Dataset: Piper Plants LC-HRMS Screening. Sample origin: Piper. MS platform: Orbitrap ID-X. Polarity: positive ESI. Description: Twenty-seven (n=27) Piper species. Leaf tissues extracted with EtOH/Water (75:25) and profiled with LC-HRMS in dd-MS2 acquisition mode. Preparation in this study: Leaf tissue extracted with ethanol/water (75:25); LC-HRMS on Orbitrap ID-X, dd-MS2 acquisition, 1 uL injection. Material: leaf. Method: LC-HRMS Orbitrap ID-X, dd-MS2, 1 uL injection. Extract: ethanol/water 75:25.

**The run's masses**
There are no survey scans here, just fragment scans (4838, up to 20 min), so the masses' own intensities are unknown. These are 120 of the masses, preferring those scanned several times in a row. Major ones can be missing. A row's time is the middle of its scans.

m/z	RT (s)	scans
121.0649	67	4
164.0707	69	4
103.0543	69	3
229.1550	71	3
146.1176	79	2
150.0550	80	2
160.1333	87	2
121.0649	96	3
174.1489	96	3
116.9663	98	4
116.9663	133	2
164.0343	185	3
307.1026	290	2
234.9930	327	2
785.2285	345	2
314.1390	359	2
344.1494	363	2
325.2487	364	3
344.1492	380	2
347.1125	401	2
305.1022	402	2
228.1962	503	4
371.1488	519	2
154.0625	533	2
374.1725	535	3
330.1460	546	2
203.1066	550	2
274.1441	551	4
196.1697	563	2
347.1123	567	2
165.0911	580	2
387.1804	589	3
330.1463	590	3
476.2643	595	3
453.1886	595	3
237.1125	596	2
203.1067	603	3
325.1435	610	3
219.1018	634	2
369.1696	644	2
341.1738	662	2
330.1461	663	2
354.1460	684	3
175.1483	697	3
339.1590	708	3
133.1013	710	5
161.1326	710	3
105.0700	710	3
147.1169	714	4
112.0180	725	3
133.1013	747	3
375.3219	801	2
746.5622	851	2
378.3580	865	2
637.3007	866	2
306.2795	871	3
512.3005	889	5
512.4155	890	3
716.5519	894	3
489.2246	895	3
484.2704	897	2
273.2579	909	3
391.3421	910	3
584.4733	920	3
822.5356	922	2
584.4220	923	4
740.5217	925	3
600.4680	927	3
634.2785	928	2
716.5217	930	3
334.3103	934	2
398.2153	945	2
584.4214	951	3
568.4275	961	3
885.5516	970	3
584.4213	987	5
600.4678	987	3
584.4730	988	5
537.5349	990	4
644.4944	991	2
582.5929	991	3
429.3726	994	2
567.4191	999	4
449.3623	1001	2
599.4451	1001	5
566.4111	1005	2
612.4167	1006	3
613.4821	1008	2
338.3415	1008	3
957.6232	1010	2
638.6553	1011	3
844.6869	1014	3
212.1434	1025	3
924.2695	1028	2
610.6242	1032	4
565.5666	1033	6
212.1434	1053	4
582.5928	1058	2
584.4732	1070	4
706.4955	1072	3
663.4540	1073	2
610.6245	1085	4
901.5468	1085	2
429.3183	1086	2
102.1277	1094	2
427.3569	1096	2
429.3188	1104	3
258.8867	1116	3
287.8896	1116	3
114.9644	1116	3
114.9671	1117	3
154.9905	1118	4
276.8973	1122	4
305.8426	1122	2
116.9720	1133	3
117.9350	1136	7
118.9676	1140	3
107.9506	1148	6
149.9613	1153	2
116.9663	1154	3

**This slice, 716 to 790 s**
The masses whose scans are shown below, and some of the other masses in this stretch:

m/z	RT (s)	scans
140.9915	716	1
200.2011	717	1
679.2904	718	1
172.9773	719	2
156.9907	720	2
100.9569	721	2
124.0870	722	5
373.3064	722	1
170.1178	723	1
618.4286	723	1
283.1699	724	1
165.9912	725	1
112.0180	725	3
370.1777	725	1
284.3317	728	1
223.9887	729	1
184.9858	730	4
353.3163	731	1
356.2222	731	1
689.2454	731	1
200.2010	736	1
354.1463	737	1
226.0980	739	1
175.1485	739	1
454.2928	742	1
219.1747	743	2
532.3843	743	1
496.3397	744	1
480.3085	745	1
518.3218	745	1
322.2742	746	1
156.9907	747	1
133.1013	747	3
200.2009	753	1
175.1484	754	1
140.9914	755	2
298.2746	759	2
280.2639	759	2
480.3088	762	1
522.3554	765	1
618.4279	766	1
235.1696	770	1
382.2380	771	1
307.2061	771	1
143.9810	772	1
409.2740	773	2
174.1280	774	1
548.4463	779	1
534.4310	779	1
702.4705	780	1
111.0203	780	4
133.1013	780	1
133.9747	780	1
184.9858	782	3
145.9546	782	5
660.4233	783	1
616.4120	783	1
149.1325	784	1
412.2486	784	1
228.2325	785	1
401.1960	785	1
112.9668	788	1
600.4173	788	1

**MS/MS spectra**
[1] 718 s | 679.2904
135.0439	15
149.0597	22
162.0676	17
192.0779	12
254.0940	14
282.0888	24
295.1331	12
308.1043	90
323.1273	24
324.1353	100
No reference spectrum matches. Candidate ion formulas, none certain: C41H43O9+ 0.60. Top candidate: [M+H]+ of C41H42O9. Under C41H43O9+: assigned ions: 323.1273 C20H19O4+, 295.1331 C19H19O3+, 149.0597 C9H9O2+, 135.0439 C8H7O2+.

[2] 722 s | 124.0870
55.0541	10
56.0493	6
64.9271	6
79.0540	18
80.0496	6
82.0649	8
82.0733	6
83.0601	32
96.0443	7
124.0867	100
Composition C6H10N3+; not identified further.
Peak formulas, by exact mass: 124.0867 = precursor; 83.0601 = C4H7N2+ loss of C2H3N; 82.0649 = C5H8N+ loss of CH2N2; 80.0496 = C5H6N+ loss of CH4N2; 56.0493 = C3H6N+ loss of C3H4N2; 55.0541 = C4H7+ loss of C2H3N3

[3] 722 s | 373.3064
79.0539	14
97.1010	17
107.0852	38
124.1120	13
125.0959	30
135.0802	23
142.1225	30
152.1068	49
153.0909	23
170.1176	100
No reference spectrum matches. Candidate ion formulas, none certain: C20H41N2O4+ 0.75. Under C20H41N2O4+: fragments: 170.1176 C9H16NO2+, 153.0909 C9H13O2+, 152.1068 C9H14NO+, 142.1225 C8H16NO+, 135.0802 C9H11O+, 125.0959 C8H13O+, 124.1120 C8H14N+, 107.0852 C8H11+, 97.1010 C7H13+, 79.0539 C6H7+.

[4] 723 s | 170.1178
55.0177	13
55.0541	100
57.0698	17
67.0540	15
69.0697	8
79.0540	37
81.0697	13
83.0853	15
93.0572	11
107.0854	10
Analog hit: Azelaic acid | O=C(O)CCCCCCCC(=O)O | [M+H-H2O]+ | delta -0.9840 | +HN -O. That gives C9H16NO2+. Suggests O replaced by NH (such as acid to amide). The link is tentative.
Peak formulas, by exact mass: 107.0854 = C8H11+ loss of CH5NO2; 83.0853 = C6H11+ loss of C3H5NO2; 81.0697 = C6H9+ loss of C3H7NO2; 79.0540 = C6H7+ loss of C3H9NO2; 69.0697 = C5H9+; 67.0540 = C5H7+; 55.0541 = C4H7+; 55.0177 = C3H3O+

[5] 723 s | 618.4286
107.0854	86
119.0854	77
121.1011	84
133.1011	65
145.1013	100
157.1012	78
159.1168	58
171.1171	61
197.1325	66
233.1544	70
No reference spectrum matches. Candidate ion formulas, none certain: C36H61NO5P+ 0.19. Low-mass fragments fit 171.1171 C13H15+, 159.1168 C12H15+, 157.1012 C12H13+, 145.1013 C11H13+, 133.1011 C10H13+, 121.1011 C9H13+, 119.0854 C9H11+, 107.0854 C8H11+.

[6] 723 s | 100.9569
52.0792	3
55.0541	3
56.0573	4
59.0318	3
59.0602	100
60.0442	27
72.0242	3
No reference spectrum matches. No confident formula.

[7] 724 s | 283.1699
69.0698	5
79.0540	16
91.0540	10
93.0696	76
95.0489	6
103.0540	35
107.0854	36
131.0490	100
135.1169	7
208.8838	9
Ion C19H23O2+, likely [M+H]+ of C19H22O2; structure open.
Peak formulas, by exact mass: 135.1169 = C10H15+; 131.0490 = C9H7O+; 107.0854 = C8H11+; 103.0540 = C8H7+; 95.0489 = C6H7O+; 93.0696 = C7H9+; 91.0540 = C7H7+; 79.0540 = C6H7+; 69.0698 = C5H9+
Structure candidates for C19H22O2 [M+H]+, most likely first: CC1(C)C2CC=C(COC(=O)C=Cc3ccccc3)C1C2 36%; CC12CC3CC(OC(=O)C=Cc4ccccc4)C(C)(C1)C32 3%; none of these 61%

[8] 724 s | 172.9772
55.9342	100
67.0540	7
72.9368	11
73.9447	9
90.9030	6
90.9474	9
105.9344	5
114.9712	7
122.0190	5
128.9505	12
Reads as inorganic or metal-containing ion.

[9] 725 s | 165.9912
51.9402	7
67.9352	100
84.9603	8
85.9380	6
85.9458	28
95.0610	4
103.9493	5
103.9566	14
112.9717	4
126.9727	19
Reads as inorganic or metal-containing ion.

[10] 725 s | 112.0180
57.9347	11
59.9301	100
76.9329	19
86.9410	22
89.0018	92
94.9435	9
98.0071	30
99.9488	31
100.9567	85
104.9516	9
Reads as inorganic or metal-containing ion.

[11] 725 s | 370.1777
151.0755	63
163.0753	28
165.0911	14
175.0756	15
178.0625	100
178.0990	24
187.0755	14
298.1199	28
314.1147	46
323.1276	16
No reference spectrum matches. Candidate ion formulas, none certain: C18H29NO5P+ 0.69. Under C18H29NO5P+: peaks explained: 314.1147 C14H21NO5P+, 298.1199 C14H21NO4P+, 187.0755 C12H11O2+, 178.0625 C6H13NO3P+, 175.0756 C11H11O2+, 165.0911 C10H13O2+, 163.0753 C10H11O2+, 151.0755 C9H11O2+. Neutral losses: C4H8 to 314.1147.

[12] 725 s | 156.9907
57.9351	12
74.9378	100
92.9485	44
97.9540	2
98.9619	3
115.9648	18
Reads as inorganic or metal-containing ion.

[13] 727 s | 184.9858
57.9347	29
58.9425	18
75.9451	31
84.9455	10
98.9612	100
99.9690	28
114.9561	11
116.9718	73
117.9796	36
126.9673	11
Reads as inorganic or metal-containing ion.

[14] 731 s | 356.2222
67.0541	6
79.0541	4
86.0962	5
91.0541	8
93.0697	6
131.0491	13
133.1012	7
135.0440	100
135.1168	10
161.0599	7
Composition C22H30NO3+; not identified further. Class: Benzodioxoles.
Peak formulas, by exact mass: 161.0599 = C10H9O2+; 135.1168 = C10H15+; 135.0440 = C8H7O2+; 133.1012 = C10H13+; 131.0491 = C9H7O+; 93.0697 = C7H9+; 91.0541 = C7H7+; 86.0962 = C5H12N+; 79.0541 = C6H7+; 67.0541 = C5H7+

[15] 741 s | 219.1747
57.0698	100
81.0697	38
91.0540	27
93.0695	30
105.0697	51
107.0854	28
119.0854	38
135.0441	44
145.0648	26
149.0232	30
Composition C15H23O+; not identified further.
Peak formulas, by exact mass: 119.0854 = C9H11+; 107.0854 = C8H11+; 105.0697 = C8H9+; 93.0695 = C7H9+; 91.0540 = C7H7+; 81.0697 = C6H9+; 57.0698 = C4H9+

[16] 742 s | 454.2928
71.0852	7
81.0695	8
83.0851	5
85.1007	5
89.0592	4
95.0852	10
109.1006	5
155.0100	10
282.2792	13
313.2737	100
Fragments are those of a lysophosphatidylethanolamine. Mass fits LPE 16:0, C21H44NO7P, as [M+H]+.
Peak formulas, by exact mass: 313.2737 = C19H37O3+; 282.2792 = C18H36NO+; 155.0100 = C3H8O5P+; 109.1006 = C8H13+; 95.0852 = C7H11+; 85.1007 = C6H13+; 83.0851 = C6H11+; 81.0695 = C6H9+; 71.0852 = C5H11+

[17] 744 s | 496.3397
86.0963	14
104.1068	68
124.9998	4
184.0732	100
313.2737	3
lysophosphatidylcholine; LPC 16:0; C24H50NO7P; [M+H]+.
Peak formulas, by exact mass: 184.0732 = C5H15NO4P+; 124.9998 = C2H6O4P+; 104.1068 = C5H14NO+; 86.0963 = C5H12N+

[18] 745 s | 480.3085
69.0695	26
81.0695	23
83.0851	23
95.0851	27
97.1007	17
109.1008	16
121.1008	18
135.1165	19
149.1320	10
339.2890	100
LPE 18:1, C23H46NO7P, [M+H]+; lysophosphatidylethanolamine by its class-specific fragments.
Peak formulas, by exact mass: 339.2890 = C21H39O3+; 149.1320 = C11H17+; 135.1165 = C10H15+; 121.1008 = C9H13+; 109.1008 = C8H13+; 97.1007 = C7H13+; 95.0851 = C7H11+; 83.0851 = C6H11+; 81.0695 = C6H9+; 69.0695 = C5H9+

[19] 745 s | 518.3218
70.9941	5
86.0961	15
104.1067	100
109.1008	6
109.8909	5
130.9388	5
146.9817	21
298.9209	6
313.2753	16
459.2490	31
Appears at about the same time as scan 17, and together they fit one molecule, C24H50NO7P, as [M+H]+ there and [M+Na]+ here. LPC 16:0, C24H50NO7P, [M+Na]+ (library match).
Peak formulas, by exact mass: 459.2490 = C21H41NaO7P+ loss of C3H9N; 313.2753 = C22H35N+•; 146.9817 = C2H5NaO4P+; 109.1008 = C8H13+; 104.1067 = C5H14NO+; 86.0961 = C5H12N+

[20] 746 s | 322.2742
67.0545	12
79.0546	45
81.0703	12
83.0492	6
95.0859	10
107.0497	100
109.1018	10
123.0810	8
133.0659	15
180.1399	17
Composition C20H36NO2+; not identified further.
Peak formulas, by exact mass: 123.0810 = C8H11O+; 109.1018 = C8H13+; 107.0497 = C7H7O+; 95.0859 = C7H11+; 83.0492 = C5H7O+; 81.0703 = C6H9+; 79.0546 = C6H7+; 67.0545 = C5H7+

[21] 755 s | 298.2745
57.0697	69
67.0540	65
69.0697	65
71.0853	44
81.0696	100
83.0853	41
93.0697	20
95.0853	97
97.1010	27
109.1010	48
Composition C18H36NO2+; not identified further.
Peak formulas, by exact mass: 109.1010 = C8H13+; 97.1010 = C7H13+; 95.0853 = C7H11+; 93.0697 = C7H9+; 83.0853 = C6H11+; 81.0696 = C6H9+; 71.0853 = C5H11+; 69.0697 = C5H9+; 67.0540 = C5H7+; 57.0697 = C4H9+

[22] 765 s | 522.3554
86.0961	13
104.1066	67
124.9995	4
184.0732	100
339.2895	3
Lipid: LPC 18:1 (C26H52NO7P, [M+H]+).
Peak formulas, by exact mass: 184.0732 = C5H15NO4P+; 104.1066 = C5H14NO+; 86.0961 = C5H12N+

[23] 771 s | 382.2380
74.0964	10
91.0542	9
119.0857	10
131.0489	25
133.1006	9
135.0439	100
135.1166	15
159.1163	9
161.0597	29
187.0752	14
Composition C24H32NO3+; not identified further. Class: Benzodioxoles.
Peak formulas, by exact mass: 187.0752 = C12H11O2+; 161.0597 = C10H9O2+; 159.1163 = C12H15+; 135.1166 = C10H15+; 135.0439 = C8H7O2+; 133.1006 = C10H13+; 131.0489 = C9H7O+; 119.0857 = C9H11+; 91.0542 = C7H7+; 74.0964 = C4H12N+

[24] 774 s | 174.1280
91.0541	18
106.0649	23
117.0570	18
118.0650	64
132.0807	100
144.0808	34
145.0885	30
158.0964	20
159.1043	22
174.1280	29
Ion C12H16N+, likely [M+H]+ of C12H15N; structure open.
Peak formulas, by exact mass: 174.1280 = precursor; 159.1043 = C11H13N+•; 158.0964 = C11H12N+ loss of CH4; 145.0885 = C10H11N+•; 144.0808 = C10H10N+ loss of C2H6; 132.0807 = C9H10N+ loss of C3H6; 118.0650 = C8H8N+ loss of C4H8; 117.0570 = C8H7N+•; 106.0649 = C7H8N+ loss of C5H8; 91.0541 = C7H7+ loss of C5H9N
Structure candidates for C12H15N [M+H]+, most likely first: 2,2,4-Trimethyl-1,2-dihydroquinoline, CC1=CC(C)(C)Nc2ccccc21 45%; 2,2,3-trimethyl-1H-quinoline, CC1=Cc2ccccc2NC1(C)C 6%; none of these 49%

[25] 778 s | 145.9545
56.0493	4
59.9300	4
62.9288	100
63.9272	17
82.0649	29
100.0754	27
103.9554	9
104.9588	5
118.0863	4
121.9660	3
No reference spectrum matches. No confident formula.

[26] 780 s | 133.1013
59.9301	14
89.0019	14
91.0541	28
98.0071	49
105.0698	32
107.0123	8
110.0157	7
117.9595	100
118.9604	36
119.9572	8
Composition C10H13+; not identified further. May be an in-source fragment. Much of the strong signal is not assigned to this ion.

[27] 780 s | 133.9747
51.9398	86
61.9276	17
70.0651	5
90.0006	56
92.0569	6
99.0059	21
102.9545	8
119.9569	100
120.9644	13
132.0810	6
Reads as inorganic or metal-containing ion.

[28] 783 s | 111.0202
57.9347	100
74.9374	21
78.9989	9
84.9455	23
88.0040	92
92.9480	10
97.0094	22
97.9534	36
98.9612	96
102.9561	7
Reads as inorganic or metal-containing ion.

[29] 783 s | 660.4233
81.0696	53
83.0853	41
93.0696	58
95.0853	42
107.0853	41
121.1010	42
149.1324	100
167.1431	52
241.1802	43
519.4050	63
Best ion formula, uncertain: C34H63NO9P+.
Peak formulas, by exact mass: 519.4050 = C32H55O5+; 241.1802 = C14H25O3+; 167.1431 = C11H19O+; 149.1324 = C11H17+; 121.1010 = C9H13+; 107.0853 = C8H11+; 95.0853 = C7H11+; 93.0696 = C7H9+; 83.0853 = C6H11+; 81.0696 = C6H9+

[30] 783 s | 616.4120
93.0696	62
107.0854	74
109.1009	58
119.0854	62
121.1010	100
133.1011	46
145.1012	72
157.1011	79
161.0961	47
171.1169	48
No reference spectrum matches. No confident formula. Low-mass fragments fit 171.1169 C13H15+, 157.1011 C12H13+, 145.1012 C11H13+, 133.1011 C10H13+, 121.1010 C9H13+, 119.0854 C9H11+, 109.1009 C8H13+, 107.0854 C8H11+, 93.0696 C7H9+.

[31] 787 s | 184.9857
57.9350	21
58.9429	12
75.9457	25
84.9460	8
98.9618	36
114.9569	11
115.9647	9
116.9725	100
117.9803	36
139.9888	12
Reads as inorganic or metal-containing ion.

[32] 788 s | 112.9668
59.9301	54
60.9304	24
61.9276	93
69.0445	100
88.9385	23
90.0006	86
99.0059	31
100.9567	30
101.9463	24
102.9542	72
Reads as inorganic or metal-containing ion.

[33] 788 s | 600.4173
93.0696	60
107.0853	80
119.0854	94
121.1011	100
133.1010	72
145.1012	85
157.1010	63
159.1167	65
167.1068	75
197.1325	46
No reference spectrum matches. Candidate ion formulas, none certain: C36H59NO4P+ 0.22. Low-mass fragments fit 167.1068 C10H15O2+, 159.1167 C12H15+, 157.1010 C12H13+, 145.1012 C11H13+, 133.1010 C10H13+, 121.1011 C9H13+, 119.0854 C9H11+, 107.0853 C8H11+, 93.0696 C7H9+.

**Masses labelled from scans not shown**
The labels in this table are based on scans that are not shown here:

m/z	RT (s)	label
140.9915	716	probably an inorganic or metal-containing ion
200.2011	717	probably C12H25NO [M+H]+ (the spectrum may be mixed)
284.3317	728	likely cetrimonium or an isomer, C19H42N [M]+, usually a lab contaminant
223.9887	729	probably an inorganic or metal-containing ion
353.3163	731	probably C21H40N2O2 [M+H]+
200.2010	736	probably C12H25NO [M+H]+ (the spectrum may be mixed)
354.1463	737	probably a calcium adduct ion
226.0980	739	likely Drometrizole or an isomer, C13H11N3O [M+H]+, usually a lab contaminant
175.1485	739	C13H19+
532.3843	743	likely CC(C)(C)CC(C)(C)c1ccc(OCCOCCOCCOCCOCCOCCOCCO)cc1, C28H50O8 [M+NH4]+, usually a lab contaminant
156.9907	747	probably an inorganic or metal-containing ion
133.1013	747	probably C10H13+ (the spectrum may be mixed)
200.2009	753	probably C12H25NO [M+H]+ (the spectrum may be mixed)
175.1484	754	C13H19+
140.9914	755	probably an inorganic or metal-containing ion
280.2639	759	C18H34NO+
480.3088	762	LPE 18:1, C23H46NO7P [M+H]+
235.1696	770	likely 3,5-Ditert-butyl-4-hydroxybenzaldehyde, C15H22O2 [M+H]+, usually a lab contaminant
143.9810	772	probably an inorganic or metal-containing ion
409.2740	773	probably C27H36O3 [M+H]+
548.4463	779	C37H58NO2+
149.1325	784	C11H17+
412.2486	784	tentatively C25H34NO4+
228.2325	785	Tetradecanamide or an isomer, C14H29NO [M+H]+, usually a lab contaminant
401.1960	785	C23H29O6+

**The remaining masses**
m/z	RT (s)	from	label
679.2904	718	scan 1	unknown
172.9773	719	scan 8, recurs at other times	probably an inorganic or metal-containing ion (perhaps background, or a peak's tail)
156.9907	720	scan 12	probably an inorganic or metal-containing ion
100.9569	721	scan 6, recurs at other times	unknown (perhaps background, or a peak's tail)
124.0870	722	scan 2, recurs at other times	C6H10N3+ (perhaps background, or a peak's tail)
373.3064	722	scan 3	unknown
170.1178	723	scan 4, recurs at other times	C9H16NO2+ (perhaps background, or a peak's tail)
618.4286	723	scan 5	unknown
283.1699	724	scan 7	probably C19H22O2 [M+H]+
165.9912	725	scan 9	probably an inorganic or metal-containing ion
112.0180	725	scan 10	probably an inorganic or metal-containing ion
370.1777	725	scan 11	unknown
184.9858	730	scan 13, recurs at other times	probably an inorganic or metal-containing ion (perhaps background, or a peak's tail)
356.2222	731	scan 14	C22H30NO3+
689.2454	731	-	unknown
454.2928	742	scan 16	LPE 16:0, C21H44NO7P [M+H]+
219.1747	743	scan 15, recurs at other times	C15H23O+ (perhaps background, or a peak's tail)
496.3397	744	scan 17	LPC 16:0, C24H50NO7P [M+H]+
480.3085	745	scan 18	LPE 18:1, C23H46NO7P [M+H]+
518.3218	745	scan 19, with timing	probably [M+Na]+ of the molecule that gives 496.3397 (LPC 16:0)
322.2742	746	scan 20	C20H36NO2+
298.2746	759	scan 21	C18H36NO2+
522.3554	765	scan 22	LPC 18:1, C26H52NO7P [M+H]+
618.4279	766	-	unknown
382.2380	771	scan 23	C24H32NO3+
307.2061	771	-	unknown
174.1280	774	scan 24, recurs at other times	probably C12H15N [M+H]+ (perhaps background, or a peak's tail)
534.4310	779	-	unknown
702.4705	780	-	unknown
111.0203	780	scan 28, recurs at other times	probably an inorganic or metal-containing ion (perhaps background, or a peak's tail)
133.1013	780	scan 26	probably C10H13+ (the spectrum may be mixed)
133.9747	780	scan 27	probably an inorganic or metal-containing ion
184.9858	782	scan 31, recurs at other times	probably an inorganic or metal-containing ion (perhaps background, or a peak's tail)
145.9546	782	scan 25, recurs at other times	unknown (perhaps background, or a peak's tail)
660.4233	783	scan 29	tentatively C34H63NO9P+
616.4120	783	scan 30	unknown
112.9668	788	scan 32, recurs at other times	probably an inorganic or metal-containing ion (perhaps background, or a peak's tail)
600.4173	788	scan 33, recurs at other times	unknown (perhaps background, or a peak's tail)

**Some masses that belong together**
- At 744 s, 2 masses probably come from one molecule, LPC 16:0 (C24H50NO7P): 496.3397 [M+H]+ and 518.3218 [M+Na]+.